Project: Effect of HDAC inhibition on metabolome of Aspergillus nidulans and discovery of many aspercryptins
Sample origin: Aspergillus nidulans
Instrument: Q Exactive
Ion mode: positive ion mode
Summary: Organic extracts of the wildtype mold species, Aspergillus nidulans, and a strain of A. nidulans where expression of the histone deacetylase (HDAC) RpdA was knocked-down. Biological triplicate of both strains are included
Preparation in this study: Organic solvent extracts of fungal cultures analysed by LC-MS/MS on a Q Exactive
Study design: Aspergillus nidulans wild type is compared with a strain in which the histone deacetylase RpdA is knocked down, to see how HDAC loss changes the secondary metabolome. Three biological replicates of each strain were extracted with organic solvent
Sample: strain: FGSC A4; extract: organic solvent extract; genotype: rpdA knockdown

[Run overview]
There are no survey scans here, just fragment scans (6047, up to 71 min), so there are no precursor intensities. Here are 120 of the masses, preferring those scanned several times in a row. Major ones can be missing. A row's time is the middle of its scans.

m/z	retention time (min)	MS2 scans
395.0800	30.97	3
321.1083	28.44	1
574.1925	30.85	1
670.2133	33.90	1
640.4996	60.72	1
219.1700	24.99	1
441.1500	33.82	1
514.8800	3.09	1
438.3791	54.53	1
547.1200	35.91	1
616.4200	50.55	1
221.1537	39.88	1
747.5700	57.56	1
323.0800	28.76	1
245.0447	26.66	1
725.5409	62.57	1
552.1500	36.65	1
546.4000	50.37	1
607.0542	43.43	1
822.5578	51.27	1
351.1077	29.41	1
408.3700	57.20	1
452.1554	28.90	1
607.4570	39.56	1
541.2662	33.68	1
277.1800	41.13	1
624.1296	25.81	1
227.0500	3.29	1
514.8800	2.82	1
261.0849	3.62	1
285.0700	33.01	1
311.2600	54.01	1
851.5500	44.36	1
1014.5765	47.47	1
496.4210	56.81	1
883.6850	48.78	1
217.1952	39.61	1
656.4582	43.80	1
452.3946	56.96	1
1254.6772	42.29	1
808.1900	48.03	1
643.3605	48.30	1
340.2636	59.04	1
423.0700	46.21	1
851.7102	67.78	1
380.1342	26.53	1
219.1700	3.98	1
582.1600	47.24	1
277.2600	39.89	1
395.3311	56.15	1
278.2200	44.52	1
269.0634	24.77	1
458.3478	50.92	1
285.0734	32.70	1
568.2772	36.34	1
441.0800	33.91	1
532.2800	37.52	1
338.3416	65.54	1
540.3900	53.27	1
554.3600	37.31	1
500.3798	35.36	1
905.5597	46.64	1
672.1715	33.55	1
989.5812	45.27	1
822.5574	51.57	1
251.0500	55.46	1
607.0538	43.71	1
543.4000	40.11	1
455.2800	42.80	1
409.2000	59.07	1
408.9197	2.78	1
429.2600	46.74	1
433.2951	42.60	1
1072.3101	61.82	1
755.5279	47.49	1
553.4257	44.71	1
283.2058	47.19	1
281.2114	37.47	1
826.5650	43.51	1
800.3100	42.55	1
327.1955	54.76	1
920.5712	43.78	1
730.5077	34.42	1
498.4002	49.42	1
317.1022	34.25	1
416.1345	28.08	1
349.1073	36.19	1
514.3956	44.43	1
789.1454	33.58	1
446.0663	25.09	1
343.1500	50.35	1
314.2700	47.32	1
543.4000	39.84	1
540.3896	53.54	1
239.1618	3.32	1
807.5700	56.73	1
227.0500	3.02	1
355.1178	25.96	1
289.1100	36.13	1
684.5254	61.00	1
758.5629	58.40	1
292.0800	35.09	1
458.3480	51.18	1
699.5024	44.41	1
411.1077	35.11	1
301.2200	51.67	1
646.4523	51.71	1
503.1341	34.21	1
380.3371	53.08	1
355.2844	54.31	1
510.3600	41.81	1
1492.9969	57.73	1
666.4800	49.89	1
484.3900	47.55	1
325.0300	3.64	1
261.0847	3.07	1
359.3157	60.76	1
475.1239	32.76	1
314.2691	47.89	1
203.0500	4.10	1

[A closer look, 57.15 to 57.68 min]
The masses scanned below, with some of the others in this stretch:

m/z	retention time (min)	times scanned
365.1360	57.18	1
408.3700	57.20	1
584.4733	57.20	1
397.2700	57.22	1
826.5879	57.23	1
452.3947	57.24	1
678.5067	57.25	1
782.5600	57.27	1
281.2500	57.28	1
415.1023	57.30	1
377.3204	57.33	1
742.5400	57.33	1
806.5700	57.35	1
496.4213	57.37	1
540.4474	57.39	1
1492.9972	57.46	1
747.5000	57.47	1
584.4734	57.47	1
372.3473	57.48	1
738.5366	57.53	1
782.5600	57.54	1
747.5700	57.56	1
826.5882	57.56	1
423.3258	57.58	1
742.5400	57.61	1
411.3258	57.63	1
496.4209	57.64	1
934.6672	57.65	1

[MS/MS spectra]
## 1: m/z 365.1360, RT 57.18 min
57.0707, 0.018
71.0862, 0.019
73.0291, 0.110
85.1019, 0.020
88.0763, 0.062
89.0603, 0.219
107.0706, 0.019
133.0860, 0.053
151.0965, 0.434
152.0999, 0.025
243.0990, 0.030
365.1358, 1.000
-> Tentatively Di(propylene glycol) dibenzoate, CC(COCC(C)OC(=O)c1ccccc1)OC(=O)c1ccccc1 (C20H22O5, [M+Na]+). Class: Benzene and substituted derivatives. Another ion of the same compound would help confirm this.
Annotated peaks:
57.0707 C4H9+
71.0862 C5H11+
73.0291 C3H5O2+
85.1019 C6H13+
107.0706 C4H11O3+
151.0965 C6H15O4+
243.0990 C13H16NaO3+
365.1358 precursor

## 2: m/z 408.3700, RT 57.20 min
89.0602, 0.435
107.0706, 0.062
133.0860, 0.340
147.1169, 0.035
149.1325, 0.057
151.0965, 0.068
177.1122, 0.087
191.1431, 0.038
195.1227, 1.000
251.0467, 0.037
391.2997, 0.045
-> Tentatively 2-[2-[2-(2-tetradecoxyethoxy)ethoxy]ethoxy]ethanol, CCCCCCCCCCCCCCOCCOCCOCCOCCO or a related isomer (C22H46O5, [M+NH4]+).
Annotated peaks:
107.0706 C4H11O3+
149.1325 C11H17+
151.0965 C6H15O4+
195.1227 C8H19O5+

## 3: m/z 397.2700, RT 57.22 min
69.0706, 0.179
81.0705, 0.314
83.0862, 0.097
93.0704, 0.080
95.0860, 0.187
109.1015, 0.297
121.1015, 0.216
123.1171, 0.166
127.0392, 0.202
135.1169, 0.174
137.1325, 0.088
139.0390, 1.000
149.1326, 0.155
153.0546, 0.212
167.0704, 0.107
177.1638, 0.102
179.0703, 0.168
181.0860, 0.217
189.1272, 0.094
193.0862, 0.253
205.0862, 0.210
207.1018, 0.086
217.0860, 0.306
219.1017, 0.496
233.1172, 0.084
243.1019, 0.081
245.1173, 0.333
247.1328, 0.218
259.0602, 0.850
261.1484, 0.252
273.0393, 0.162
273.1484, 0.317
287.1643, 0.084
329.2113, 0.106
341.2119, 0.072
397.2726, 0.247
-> Low-mass fragments fit 149.1326 C11H17+, 139.0390 C7H7O3+, 137.1325 C10H17+, 135.1169 C10H15+, 127.0392 C6H7O3+, 123.1171 C9H15+, 121.1015 C9H13+, 109.1015 C8H13+, 95.0860 C7H11+, 93.0704 C7H9+, 83.0862 C6H11+, 81.0705 C6H9+, 69.0706 C5H9+. Formula: undetermined. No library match.

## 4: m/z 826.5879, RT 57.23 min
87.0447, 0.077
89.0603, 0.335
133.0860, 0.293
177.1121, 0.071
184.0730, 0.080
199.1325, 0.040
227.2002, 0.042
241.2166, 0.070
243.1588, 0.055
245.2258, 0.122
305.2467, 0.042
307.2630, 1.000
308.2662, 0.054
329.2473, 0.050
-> Ion C42H84NO14+, likely [M+NH4]+ of C42H80O14; structure open.

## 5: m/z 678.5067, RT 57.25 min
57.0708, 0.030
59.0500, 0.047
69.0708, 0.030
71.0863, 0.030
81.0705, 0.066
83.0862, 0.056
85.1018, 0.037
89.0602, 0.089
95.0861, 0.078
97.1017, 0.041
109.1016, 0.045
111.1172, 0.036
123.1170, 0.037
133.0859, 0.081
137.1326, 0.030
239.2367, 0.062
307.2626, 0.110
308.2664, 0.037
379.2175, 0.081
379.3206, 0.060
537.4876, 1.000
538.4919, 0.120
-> phosphatidylethanolamine; PE 31:0; C36H72NO8P; [M+H]+. Sum composition; the individual chains are not resolved.
Annotated peaks:
59.0500 C3H7O+
81.0705 C6H9+
83.0862 C6H11+
95.0861 C7H11+
97.1017 C7H13+
109.1016 C8H13+
379.3206 C24H43O3+
537.4876 C34H65O4+

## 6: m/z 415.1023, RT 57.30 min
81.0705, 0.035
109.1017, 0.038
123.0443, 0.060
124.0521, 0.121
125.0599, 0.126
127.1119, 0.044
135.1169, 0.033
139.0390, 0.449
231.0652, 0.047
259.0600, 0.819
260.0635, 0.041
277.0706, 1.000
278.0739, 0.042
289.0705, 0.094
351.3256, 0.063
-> Ion C21H19O9+, likely [M+H]+ of C21H18O9; structure open.
Annotated peaks:
123.0443 C7H7O2+
124.0521 C7H8O2+•
125.0599 C7H9O2+
139.0390 C7H7O3+
231.0652 C13H11O4+
259.0600 C14H11O5+
277.0706 C14H13O6+

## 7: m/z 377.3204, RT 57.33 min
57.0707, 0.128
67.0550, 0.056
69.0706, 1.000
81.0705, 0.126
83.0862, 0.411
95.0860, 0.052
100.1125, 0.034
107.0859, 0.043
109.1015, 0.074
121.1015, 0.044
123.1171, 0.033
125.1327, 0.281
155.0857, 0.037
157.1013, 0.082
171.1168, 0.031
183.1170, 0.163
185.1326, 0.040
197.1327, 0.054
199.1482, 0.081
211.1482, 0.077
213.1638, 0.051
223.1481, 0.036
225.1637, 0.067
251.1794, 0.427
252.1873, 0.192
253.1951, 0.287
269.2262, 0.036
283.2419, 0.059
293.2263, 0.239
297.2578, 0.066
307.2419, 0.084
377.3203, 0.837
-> The ion is C28H41+. Class: Steroids and steroid derivatives.
Annotated peaks:
57.0707 C4H9+
67.0550 C5H7+
69.0706 C5H9+
81.0705 C6H9+
83.0862 C6H11+
95.0860 C7H11+
107.0859 C8H11+
109.1015 C8H13+
121.1015 C9H13+
125.1327 C9H17+
157.1013 C12H13+
183.1170 C14H15+
185.1326 C14H17+
197.1327 C15H17+
199.1482 C15H19+
211.1482 C16H19+
213.1638 C16H21+
225.1637 C17H21+
251.1794 C19H23+
252.1873 C19H24+•
253.1951 C19H25+
283.2419 C21H31+ (loss of C7H10)
293.2263 C22H29+ (loss of C6H12)
297.2578 C22H33+ (loss of C6H8)
377.3203 precursor

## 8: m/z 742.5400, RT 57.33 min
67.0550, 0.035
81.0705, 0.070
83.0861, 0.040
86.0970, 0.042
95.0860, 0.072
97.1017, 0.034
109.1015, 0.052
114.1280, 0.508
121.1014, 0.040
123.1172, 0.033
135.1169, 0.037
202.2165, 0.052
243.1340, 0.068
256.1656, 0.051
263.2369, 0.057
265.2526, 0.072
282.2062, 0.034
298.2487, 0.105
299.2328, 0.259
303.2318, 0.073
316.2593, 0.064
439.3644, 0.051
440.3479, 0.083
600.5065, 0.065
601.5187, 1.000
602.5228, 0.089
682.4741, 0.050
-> PE 36:3, C41H76NO8P, [M+H]+; phosphatidylethanolamine by its class-specific fragments.
Annotated peaks:
81.0705 C6H9+
95.0860 C7H11+
109.1015 C8H13+
114.1280 C7H16N+
202.2165 C12H28NO+
263.2369 C18H31O+
265.2526 C18H33O+
303.2318 C20H31O2+

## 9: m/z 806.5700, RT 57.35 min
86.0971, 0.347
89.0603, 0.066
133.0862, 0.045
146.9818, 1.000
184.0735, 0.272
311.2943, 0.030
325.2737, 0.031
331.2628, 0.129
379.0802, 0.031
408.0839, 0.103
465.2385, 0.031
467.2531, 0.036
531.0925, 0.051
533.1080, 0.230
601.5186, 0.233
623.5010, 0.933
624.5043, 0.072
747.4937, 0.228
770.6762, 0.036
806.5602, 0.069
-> Likely the lipid PC 36:3 (C44H82NO8P, [M+Na]+).
Annotated peaks:
86.0971 C5H12N+
146.9818 C2H5NaO4P+
331.2628 C20H36NaO2+
601.5186 C37H70NaO4+
747.4937 C41H73NaO8P+ (loss of C3H9N)
806.5602 precursor

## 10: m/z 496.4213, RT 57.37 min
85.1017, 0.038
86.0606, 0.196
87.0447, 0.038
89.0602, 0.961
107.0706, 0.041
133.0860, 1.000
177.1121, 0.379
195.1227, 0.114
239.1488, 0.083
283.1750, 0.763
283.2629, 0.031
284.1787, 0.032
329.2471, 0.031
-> Ion C26H58NO7+, likely [M+NH4]+ of C26H54O7; structure open.
Annotated peaks:
107.0706 C4H11O3+
195.1227 C8H19O5+
239.1488 C10H23O6+

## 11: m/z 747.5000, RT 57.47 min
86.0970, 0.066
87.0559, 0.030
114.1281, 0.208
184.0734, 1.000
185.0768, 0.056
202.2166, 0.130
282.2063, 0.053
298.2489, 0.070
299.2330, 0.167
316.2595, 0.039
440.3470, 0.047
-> Low-mass fragments fit 114.1281 C7H16N+, 86.0970 C5H12N+. Formula: undetermined. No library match.

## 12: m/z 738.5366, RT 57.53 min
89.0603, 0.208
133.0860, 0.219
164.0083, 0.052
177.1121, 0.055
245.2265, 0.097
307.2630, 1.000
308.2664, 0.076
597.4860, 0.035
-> Ion formula probably C38H76NO12+.

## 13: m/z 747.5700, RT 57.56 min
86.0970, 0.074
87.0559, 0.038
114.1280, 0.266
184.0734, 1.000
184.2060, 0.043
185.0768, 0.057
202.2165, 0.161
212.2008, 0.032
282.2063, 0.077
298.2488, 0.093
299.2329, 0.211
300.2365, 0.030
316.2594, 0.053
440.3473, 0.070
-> Low-mass fragments fit 114.1280 C7H16N+, 86.0970 C5H12N+. Formula: undetermined. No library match.

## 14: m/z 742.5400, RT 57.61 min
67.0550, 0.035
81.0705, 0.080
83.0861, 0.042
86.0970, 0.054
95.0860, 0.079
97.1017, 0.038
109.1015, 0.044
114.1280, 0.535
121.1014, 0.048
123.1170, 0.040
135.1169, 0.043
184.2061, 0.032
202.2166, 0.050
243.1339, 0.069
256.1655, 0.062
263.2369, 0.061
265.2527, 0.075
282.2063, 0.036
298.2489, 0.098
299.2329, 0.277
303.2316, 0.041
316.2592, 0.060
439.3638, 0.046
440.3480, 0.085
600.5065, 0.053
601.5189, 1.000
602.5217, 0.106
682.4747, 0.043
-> Level 3: PE 36:3 | C41H76NO8P | [M+H]+.
Annotated peaks:
81.0705 C6H9+
83.0861 C6H11+
95.0860 C7H11+
109.1015 C8H13+
114.1280 C7H16N+
121.1014 C9H13+
135.1169 C10H15+
202.2166 C12H28NO+
263.2369 C18H31O+
265.2527 C18H33O+
601.5189 C39H69O4+

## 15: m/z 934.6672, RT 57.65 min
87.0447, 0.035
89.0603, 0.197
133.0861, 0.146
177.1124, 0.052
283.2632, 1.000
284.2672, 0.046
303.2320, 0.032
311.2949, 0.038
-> Likely CCCCCCCCCCCCCCCC(=O)OCCOCCOCCOCCOCCOCCOCCOCCOCCOCCOCCOCCOCCOCCOCCO or a close isomer (C46H92O17, [M+NH4]+).
Annotated peaks:
89.0603 C4H9O2+
133.0861 C6H13O3+
177.1124 C8H17O4+
283.2632 C18H35O2+

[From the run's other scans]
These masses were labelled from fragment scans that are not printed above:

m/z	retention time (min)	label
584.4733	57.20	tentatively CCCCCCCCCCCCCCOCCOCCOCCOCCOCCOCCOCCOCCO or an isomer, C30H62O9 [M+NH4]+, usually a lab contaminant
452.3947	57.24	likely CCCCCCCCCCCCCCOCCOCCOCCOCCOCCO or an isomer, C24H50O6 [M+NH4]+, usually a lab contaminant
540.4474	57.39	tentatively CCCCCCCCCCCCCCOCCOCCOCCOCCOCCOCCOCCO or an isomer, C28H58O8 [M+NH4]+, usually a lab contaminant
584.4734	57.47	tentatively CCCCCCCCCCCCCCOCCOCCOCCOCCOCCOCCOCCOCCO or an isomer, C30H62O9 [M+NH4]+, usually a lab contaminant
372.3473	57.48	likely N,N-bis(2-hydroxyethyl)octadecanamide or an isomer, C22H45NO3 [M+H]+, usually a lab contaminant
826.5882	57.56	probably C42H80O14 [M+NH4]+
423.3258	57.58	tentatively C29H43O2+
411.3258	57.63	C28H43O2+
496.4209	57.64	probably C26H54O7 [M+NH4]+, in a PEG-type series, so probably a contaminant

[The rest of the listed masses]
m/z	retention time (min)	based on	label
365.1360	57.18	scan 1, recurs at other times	tentatively Di(propylene glycol) dibenzoate, C20H22O5 [M+Na]+, usually a lab contaminant (perhaps background, or a peak's tail)
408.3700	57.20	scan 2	tentatively 2-[2-[2-(2-tetradecoxyethoxy)ethoxy]ethoxy]ethanol or an isomer, C22H46O5 [M+NH4]+, usually a lab contaminant
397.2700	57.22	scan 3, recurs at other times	not assigned (perhaps background, or a peak's tail)
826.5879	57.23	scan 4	probably C42H80O14 [M+NH4]+
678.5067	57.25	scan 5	PE 31:0, C36H72NO8P [M+H]+
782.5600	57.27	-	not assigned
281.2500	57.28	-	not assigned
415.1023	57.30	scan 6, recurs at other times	probably C21H18O9 [M+H]+ (perhaps background, or a peak's tail)
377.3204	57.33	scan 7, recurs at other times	C28H41+ (perhaps background, or a peak's tail)
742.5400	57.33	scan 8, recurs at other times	PE 36:3, C41H76NO8P [M+H]+ (perhaps background, or a peak's tail)
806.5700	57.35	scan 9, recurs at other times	likely PC 36:3, C44H82NO8P [M+Na]+ (perhaps background, or a peak's tail)
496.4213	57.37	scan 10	probably C26H54O7 [M+NH4]+, in a PEG-type series, so probably a contaminant
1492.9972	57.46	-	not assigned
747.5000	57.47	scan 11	not assigned
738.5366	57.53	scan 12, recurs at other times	tentatively C38H76NO12+ (perhaps background, or a peak's tail)
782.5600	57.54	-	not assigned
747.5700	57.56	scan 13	not assigned
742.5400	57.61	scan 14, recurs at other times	PE 36:3, C41H76NO8P [M+H]+ (perhaps background, or a peak's tail)
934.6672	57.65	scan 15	likely CCCCCCCCCCCCCCCC(=O)OCCOCCOCCOCCOCCOCCOCCOCCOCCOCCOCCOCCOCCOCCOCCO or an isomer, C46H92O17 [M+NH4]+, usually a lab contaminant